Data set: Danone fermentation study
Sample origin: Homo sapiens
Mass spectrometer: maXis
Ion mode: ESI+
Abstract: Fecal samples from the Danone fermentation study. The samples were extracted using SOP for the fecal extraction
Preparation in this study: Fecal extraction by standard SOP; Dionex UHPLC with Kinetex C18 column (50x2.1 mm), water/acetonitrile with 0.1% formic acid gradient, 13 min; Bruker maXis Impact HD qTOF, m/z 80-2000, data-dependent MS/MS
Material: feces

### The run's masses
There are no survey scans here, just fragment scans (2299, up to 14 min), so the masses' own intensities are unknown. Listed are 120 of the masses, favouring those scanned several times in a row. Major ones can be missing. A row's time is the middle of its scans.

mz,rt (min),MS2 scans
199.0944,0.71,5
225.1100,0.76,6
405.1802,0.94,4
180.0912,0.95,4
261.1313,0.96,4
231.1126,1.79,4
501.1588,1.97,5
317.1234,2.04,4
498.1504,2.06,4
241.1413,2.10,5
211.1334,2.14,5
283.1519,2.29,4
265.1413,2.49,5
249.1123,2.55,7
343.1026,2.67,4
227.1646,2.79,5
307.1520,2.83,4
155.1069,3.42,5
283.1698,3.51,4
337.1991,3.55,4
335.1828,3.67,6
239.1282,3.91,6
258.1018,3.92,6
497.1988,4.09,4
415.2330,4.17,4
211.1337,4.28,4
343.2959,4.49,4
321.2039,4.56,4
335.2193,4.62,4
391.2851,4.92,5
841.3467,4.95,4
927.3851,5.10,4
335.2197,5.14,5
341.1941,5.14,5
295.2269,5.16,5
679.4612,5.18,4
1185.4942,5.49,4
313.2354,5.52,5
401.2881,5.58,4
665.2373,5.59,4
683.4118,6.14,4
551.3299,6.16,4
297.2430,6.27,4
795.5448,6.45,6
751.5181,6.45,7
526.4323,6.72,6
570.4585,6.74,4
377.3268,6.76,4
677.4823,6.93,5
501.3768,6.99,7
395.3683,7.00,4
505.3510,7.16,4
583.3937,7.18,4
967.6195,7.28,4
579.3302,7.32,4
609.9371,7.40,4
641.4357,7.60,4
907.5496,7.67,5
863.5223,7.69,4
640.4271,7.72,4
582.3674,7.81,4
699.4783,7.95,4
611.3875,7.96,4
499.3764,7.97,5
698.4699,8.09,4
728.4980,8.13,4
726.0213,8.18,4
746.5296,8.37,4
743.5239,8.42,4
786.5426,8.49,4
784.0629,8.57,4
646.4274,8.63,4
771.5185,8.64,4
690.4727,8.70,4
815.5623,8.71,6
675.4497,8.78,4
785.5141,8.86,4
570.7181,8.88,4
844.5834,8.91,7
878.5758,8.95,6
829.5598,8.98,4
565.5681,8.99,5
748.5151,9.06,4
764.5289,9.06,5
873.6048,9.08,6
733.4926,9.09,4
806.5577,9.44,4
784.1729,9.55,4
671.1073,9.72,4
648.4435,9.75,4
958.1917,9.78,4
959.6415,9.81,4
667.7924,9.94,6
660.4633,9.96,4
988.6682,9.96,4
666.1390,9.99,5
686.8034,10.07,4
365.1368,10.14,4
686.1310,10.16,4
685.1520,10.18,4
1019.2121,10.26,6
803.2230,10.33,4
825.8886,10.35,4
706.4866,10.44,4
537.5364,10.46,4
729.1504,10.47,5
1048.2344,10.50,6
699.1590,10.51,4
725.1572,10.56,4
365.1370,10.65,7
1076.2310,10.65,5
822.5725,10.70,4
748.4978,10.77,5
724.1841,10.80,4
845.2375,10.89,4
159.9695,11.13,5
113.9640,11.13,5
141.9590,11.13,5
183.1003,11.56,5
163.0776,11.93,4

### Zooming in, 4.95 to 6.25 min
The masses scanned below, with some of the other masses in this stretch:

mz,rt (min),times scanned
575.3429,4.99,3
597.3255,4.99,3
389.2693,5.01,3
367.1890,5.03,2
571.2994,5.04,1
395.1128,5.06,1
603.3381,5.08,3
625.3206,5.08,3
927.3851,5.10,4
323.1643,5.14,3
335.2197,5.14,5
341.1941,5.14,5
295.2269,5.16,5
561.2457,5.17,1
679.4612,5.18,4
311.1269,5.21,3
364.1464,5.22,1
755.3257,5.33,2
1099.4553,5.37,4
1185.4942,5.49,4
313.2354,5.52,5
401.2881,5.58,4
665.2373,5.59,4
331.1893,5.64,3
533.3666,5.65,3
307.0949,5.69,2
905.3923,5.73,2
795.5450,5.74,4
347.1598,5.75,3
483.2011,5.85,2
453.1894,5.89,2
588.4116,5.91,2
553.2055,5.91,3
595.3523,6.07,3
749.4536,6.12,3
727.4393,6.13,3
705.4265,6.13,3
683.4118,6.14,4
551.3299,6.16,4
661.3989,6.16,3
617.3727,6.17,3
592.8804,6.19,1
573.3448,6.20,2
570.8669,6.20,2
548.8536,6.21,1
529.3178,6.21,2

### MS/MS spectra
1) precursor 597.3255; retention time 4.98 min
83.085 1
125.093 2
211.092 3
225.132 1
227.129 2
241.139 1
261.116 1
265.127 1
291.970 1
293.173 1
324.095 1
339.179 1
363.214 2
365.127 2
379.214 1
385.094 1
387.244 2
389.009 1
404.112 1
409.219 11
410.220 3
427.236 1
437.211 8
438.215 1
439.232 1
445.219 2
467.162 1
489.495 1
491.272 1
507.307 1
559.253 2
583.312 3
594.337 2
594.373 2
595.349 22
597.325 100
The ion is C29H50NaO11+. A better scan would help confirm this.

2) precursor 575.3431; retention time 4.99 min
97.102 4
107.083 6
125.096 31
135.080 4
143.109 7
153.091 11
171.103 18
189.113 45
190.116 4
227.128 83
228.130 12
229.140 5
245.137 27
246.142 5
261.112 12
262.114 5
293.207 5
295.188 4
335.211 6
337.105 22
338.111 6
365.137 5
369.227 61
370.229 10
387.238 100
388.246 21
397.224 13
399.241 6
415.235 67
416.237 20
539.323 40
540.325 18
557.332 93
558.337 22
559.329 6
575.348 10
Best ion formula, uncertain: C29H51O11+.
Peaks: 125.096: C8H13O+ | 135.080: C9H11O+ | 153.091: C9H13O2+ | 189.113: C9H17O4+ | 227.128: C12H19O4+ | 245.137: C12H21O5+ | 261.112: C15H17O4+ | 369.227: C20H33O6+ | 387.238: C20H35O7+ (C9H16O4 lost) | 397.224: C21H33O7+ (C8H18O4 lost) | 539.323: C29H47O9+ (2 H2O lost) | 557.332: C29H49O10+ (H2O lost)

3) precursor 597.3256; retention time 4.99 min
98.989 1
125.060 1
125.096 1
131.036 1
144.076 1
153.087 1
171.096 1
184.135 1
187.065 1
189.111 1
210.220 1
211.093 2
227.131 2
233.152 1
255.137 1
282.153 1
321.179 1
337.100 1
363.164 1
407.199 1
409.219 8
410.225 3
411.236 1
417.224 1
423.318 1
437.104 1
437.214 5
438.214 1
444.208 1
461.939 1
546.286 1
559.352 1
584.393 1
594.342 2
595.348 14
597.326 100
The ion is C29H50NaO11+. A better scan would help confirm this.

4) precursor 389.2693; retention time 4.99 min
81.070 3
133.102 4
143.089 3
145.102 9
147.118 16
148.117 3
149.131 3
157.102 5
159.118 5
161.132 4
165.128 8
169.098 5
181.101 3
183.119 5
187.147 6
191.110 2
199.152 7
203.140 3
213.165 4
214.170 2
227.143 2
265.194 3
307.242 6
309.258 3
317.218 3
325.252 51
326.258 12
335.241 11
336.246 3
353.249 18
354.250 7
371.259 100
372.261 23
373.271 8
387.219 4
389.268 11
Tentatively 3,12-Diketocholanic acid, CC(CCC(=O)O)C1CCC2C3CCC4CC(=O)CCC4(C)C3CC(=O)C12C or a related isomer (C24H36O4, [M+H]+). Confidence 0.51.
Peaks: 133.102: C10H13+ | 161.132: C12H17+ | 165.128: C11H17O+ | 307.242: C23H31+ | 325.252: C23H33O+ (CH2O2 + H2O lost) | 326.258: C23H34O+• | 353.249: C24H33O2+ (2 H2O lost) | 371.259: C24H35O3+ (H2O lost) | 389.268: precursor
Structure candidates for C24H36O4 [M+H]+, most likely first: 3,12-Diketocholanic acid, CC(CCC(=O)O)C1CCC2C3CCC4CC(=O)CCC4(C)C3CC(=O)C12C (32%) | 7,12-Dioxo-5beta-cholan-24-oic acid, CC(CCC(=O)O)C1CCC2C3C(=O)CC4CCCCC4(C)C3CC(=O)C12C (5%) | something else (63%)

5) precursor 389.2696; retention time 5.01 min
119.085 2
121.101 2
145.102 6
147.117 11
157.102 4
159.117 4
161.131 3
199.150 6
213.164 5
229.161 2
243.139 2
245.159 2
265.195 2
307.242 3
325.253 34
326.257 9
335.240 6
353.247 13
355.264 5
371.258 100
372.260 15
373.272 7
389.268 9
Tentatively 3,12-Diketocholanic acid, CC(CCC(=O)O)C1CCC2C3CCC4CC(=O)CCC4(C)C3CC(=O)C12C or a related isomer (C24H36O4, [M+H]+). Confidence 0.51.
Peaks: 145.102: C11H13+ | 147.117: C11H15+ | 157.102: C12H13+ | 159.117: C12H15+ | 213.164: C16H21+ (C8H16O4 lost) | 325.253: C23H33O+ (CH2O2 + H2O lost) | 353.247: C24H33O2+ (2 H2O lost) | 371.258: C24H35O3+ (H2O lost) | 389.268: precursor
Structure candidates for C24H36O4 [M+H]+, most likely first: 3,12-Diketocholanic acid, CC(CCC(=O)O)C1CCC2C3CCC4CC(=O)CCC4(C)C3CC(=O)C12C (32%) | 7,12-Dioxo-5beta-cholan-24-oic acid, CC(CCC(=O)O)C1CCC2C3C(=O)CC4CCCCC4(C)C3CC(=O)C12C (5%) | something else (63%)

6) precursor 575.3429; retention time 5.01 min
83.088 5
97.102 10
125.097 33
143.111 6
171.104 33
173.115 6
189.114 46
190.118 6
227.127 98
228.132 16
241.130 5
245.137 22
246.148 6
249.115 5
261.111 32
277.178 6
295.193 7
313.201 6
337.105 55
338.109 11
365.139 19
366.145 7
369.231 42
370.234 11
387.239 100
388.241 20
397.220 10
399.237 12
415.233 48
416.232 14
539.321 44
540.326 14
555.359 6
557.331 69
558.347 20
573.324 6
Best ion formula, uncertain: C29H51O11+.
Peaks: 227.127: C12H19O4+ | 245.137: C12H21O5+ | 261.111: C15H17O4+ | 277.178: C17H25O3+ | 313.201: C17H29O5+ | 387.239: C20H35O7+ (C9H16O4 lost) | 397.220: C21H33O7+ (C8H18O4 lost) | 399.237: C21H35O7+ (C8H16O4 lost) | 415.233: C21H35O8+ (C8H16O3 lost) | 539.321: C29H47O9+ (2 H2O lost) | 557.331: C29H49O10+ (H2O lost)

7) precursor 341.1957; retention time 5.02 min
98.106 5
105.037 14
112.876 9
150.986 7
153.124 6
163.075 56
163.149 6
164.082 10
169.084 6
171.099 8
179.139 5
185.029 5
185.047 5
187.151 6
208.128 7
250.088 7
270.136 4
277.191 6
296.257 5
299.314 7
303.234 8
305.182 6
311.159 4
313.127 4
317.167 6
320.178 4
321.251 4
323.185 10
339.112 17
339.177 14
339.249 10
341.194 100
Best ion formula, uncertain: C18H29O6+. A better scan would help confirm this.

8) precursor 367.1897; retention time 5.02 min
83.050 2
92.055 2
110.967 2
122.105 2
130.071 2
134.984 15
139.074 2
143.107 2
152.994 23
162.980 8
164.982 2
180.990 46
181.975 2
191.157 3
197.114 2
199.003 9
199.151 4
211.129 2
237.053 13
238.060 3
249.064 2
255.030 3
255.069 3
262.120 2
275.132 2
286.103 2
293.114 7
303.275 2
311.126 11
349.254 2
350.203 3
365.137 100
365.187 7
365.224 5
Best ion formula, uncertain: C16H32O7P+. Confidence 0.62.
Peaks: 134.984: C3H4O4P+ | 152.994: C3H6O5P+ | 162.980: C4H4O5P+ | 180.990: C4H6O6P+ (C12H26O lost) | 237.053: C8H14O6P+ (C8H18O lost) | 293.114: C12H22O6P+ (C4H10O lost) | 311.126: C12H24O7P+ (C4H8 lost)

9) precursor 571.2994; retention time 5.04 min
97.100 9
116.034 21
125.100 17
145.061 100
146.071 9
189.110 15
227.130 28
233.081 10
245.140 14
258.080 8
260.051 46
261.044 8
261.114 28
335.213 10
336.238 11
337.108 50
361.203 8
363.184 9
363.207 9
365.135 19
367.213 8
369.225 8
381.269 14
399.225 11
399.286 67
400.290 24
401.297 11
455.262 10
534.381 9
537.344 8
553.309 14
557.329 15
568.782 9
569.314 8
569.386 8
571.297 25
Small ions: 116.034 C4H6NO3+, 97.100 C7H13+.

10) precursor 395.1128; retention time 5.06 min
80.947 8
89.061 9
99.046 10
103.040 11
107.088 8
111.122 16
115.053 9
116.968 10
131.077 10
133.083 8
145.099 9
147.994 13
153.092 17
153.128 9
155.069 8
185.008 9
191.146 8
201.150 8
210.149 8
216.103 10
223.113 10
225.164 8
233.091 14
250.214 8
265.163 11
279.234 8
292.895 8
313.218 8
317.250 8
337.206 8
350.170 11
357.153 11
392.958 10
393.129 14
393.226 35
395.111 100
Small ions: 153.128 C10H17O+, 153.092 C9H13O2+, 115.053 C9H7+.

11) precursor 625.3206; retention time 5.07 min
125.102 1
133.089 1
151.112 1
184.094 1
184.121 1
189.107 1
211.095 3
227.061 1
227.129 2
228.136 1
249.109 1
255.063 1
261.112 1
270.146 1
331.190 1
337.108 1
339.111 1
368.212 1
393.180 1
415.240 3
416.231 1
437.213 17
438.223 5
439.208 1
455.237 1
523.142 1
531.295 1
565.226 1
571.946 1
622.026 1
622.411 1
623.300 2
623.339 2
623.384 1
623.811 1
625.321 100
Best ion formula, uncertain: C30H50NaO12+. A better scan would help confirm this. Confidence 0.80.
Peaks: 211.095: C11H15O4+ | 249.109: C12H18NaO4+ | 331.190: C20H27O4+ | 437.213: C21H34NaO8+ (C9H16O4 lost) | 531.295: C30H43O8+ | 625.321: precursor

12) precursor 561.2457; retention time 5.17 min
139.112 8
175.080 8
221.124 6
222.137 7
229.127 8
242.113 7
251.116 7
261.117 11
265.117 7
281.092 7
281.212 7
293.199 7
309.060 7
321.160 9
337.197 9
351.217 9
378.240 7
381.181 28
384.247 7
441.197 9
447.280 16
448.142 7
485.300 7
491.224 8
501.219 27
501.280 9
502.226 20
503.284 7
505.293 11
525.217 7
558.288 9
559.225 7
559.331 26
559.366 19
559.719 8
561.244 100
Precursor loses C6H12O6 to 381.181. Small ions: 139.112 C9H15O+.

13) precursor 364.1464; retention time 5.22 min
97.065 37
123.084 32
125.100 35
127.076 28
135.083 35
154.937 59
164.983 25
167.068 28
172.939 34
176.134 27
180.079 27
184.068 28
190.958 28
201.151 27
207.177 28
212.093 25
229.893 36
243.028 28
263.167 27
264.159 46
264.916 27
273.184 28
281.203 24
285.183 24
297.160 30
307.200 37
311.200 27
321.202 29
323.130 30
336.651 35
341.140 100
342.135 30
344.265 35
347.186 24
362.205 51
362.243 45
Small ions: 127.076 C7H11O2+, 97.065 C6H9O+.

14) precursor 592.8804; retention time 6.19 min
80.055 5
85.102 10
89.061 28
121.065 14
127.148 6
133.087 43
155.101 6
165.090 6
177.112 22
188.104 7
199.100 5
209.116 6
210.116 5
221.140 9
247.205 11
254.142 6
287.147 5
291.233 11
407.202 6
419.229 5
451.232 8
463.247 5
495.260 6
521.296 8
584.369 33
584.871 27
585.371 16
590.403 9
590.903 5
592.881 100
Small ions: 133.087 C6H13O3+, 127.148 C9H19+, 121.065 C8H9O+.

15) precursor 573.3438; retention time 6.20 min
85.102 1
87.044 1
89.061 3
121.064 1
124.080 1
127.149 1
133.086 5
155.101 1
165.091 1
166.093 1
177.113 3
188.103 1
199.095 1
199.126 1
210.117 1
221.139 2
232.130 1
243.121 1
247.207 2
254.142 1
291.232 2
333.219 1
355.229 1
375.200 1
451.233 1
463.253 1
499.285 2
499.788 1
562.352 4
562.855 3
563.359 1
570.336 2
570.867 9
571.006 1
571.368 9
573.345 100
Small ions: 133.086 C6H13O3+, 87.044 C4H7O2+, 85.102 C6H13+.

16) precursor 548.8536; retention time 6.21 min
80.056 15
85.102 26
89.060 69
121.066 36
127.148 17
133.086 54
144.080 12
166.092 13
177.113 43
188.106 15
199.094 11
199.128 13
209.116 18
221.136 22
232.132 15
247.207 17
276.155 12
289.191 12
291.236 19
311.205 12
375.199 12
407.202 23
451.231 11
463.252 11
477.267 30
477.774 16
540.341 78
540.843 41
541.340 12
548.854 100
Small ions: 144.080 C10H10N+, 133.086 C6H13O3+, 127.148 C9H19+, 89.060 C4H9O2+, 85.102 C6H13+.

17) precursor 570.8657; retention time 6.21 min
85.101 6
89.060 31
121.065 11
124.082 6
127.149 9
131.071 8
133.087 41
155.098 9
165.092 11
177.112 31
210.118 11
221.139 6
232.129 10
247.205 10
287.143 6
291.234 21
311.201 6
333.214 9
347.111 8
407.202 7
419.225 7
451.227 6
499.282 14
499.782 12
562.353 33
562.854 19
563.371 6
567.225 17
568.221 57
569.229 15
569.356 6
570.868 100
Small ions: 127.149 C9H19+, 121.065 C8H9O+, 89.060 C4H9O2+, 85.101 C6H13+.

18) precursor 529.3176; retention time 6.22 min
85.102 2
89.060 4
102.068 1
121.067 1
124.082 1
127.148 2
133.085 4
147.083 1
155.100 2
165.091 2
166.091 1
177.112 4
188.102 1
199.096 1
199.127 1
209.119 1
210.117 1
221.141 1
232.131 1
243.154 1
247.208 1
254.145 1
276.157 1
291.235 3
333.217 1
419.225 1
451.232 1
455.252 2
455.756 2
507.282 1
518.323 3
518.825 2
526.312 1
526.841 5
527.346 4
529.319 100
Small ions: 127.148 C9H19+, 89.060 C4H9O2+, 85.102 C6H13+.

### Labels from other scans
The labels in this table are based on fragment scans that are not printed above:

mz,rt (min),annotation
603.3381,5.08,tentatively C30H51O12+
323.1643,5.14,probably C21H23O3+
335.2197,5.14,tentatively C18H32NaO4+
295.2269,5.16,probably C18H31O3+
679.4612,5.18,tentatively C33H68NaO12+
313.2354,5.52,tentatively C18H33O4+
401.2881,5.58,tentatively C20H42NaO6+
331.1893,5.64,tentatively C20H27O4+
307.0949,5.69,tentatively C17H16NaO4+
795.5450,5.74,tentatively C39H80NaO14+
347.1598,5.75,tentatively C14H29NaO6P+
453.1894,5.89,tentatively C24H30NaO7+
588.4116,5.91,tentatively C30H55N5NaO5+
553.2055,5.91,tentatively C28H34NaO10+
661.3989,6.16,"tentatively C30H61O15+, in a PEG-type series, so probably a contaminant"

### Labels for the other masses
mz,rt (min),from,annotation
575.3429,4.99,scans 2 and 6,tentatively C29H51O11+
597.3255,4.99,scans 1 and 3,probably C29H50NaO11+
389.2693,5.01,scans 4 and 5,"tentatively 3,12-Diketocholanic acid or an isomer, C24H36O4 [M+H]+"
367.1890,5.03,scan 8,tentatively C16H32O7P+
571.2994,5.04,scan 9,unknown
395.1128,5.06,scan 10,unknown
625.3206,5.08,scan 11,tentatively C30H50NaO12+
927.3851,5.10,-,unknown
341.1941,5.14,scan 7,tentatively C18H29O6+
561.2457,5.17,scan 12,unknown
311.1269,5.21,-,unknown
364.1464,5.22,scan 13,unknown
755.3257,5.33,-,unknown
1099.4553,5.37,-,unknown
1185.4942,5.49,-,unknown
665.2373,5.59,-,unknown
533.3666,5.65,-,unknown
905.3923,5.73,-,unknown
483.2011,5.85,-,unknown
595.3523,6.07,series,"likely an ethoxylated polymer, in a series with steps of C2H4O"
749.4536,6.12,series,"likely an ethoxylated polymer, in a series with steps of C2H4O"
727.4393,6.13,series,"likely an ethoxylated polymer, in a series with steps of C2H4O"
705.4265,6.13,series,"likely an ethoxylated polymer, in a series with steps of C2H4O"
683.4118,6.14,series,"likely an ethoxylated polymer, in a series with steps of C2H4O"
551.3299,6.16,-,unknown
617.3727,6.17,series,"likely an ethoxylated polymer, in a series with steps of C2H4O"
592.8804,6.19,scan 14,unknown
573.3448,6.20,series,"likely an ethoxylated polymer, in a series with steps of C2H4O"
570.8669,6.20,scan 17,unknown
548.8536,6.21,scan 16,unknown
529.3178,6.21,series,"likely an ethoxylated polymer, in a series with steps of C2H4O"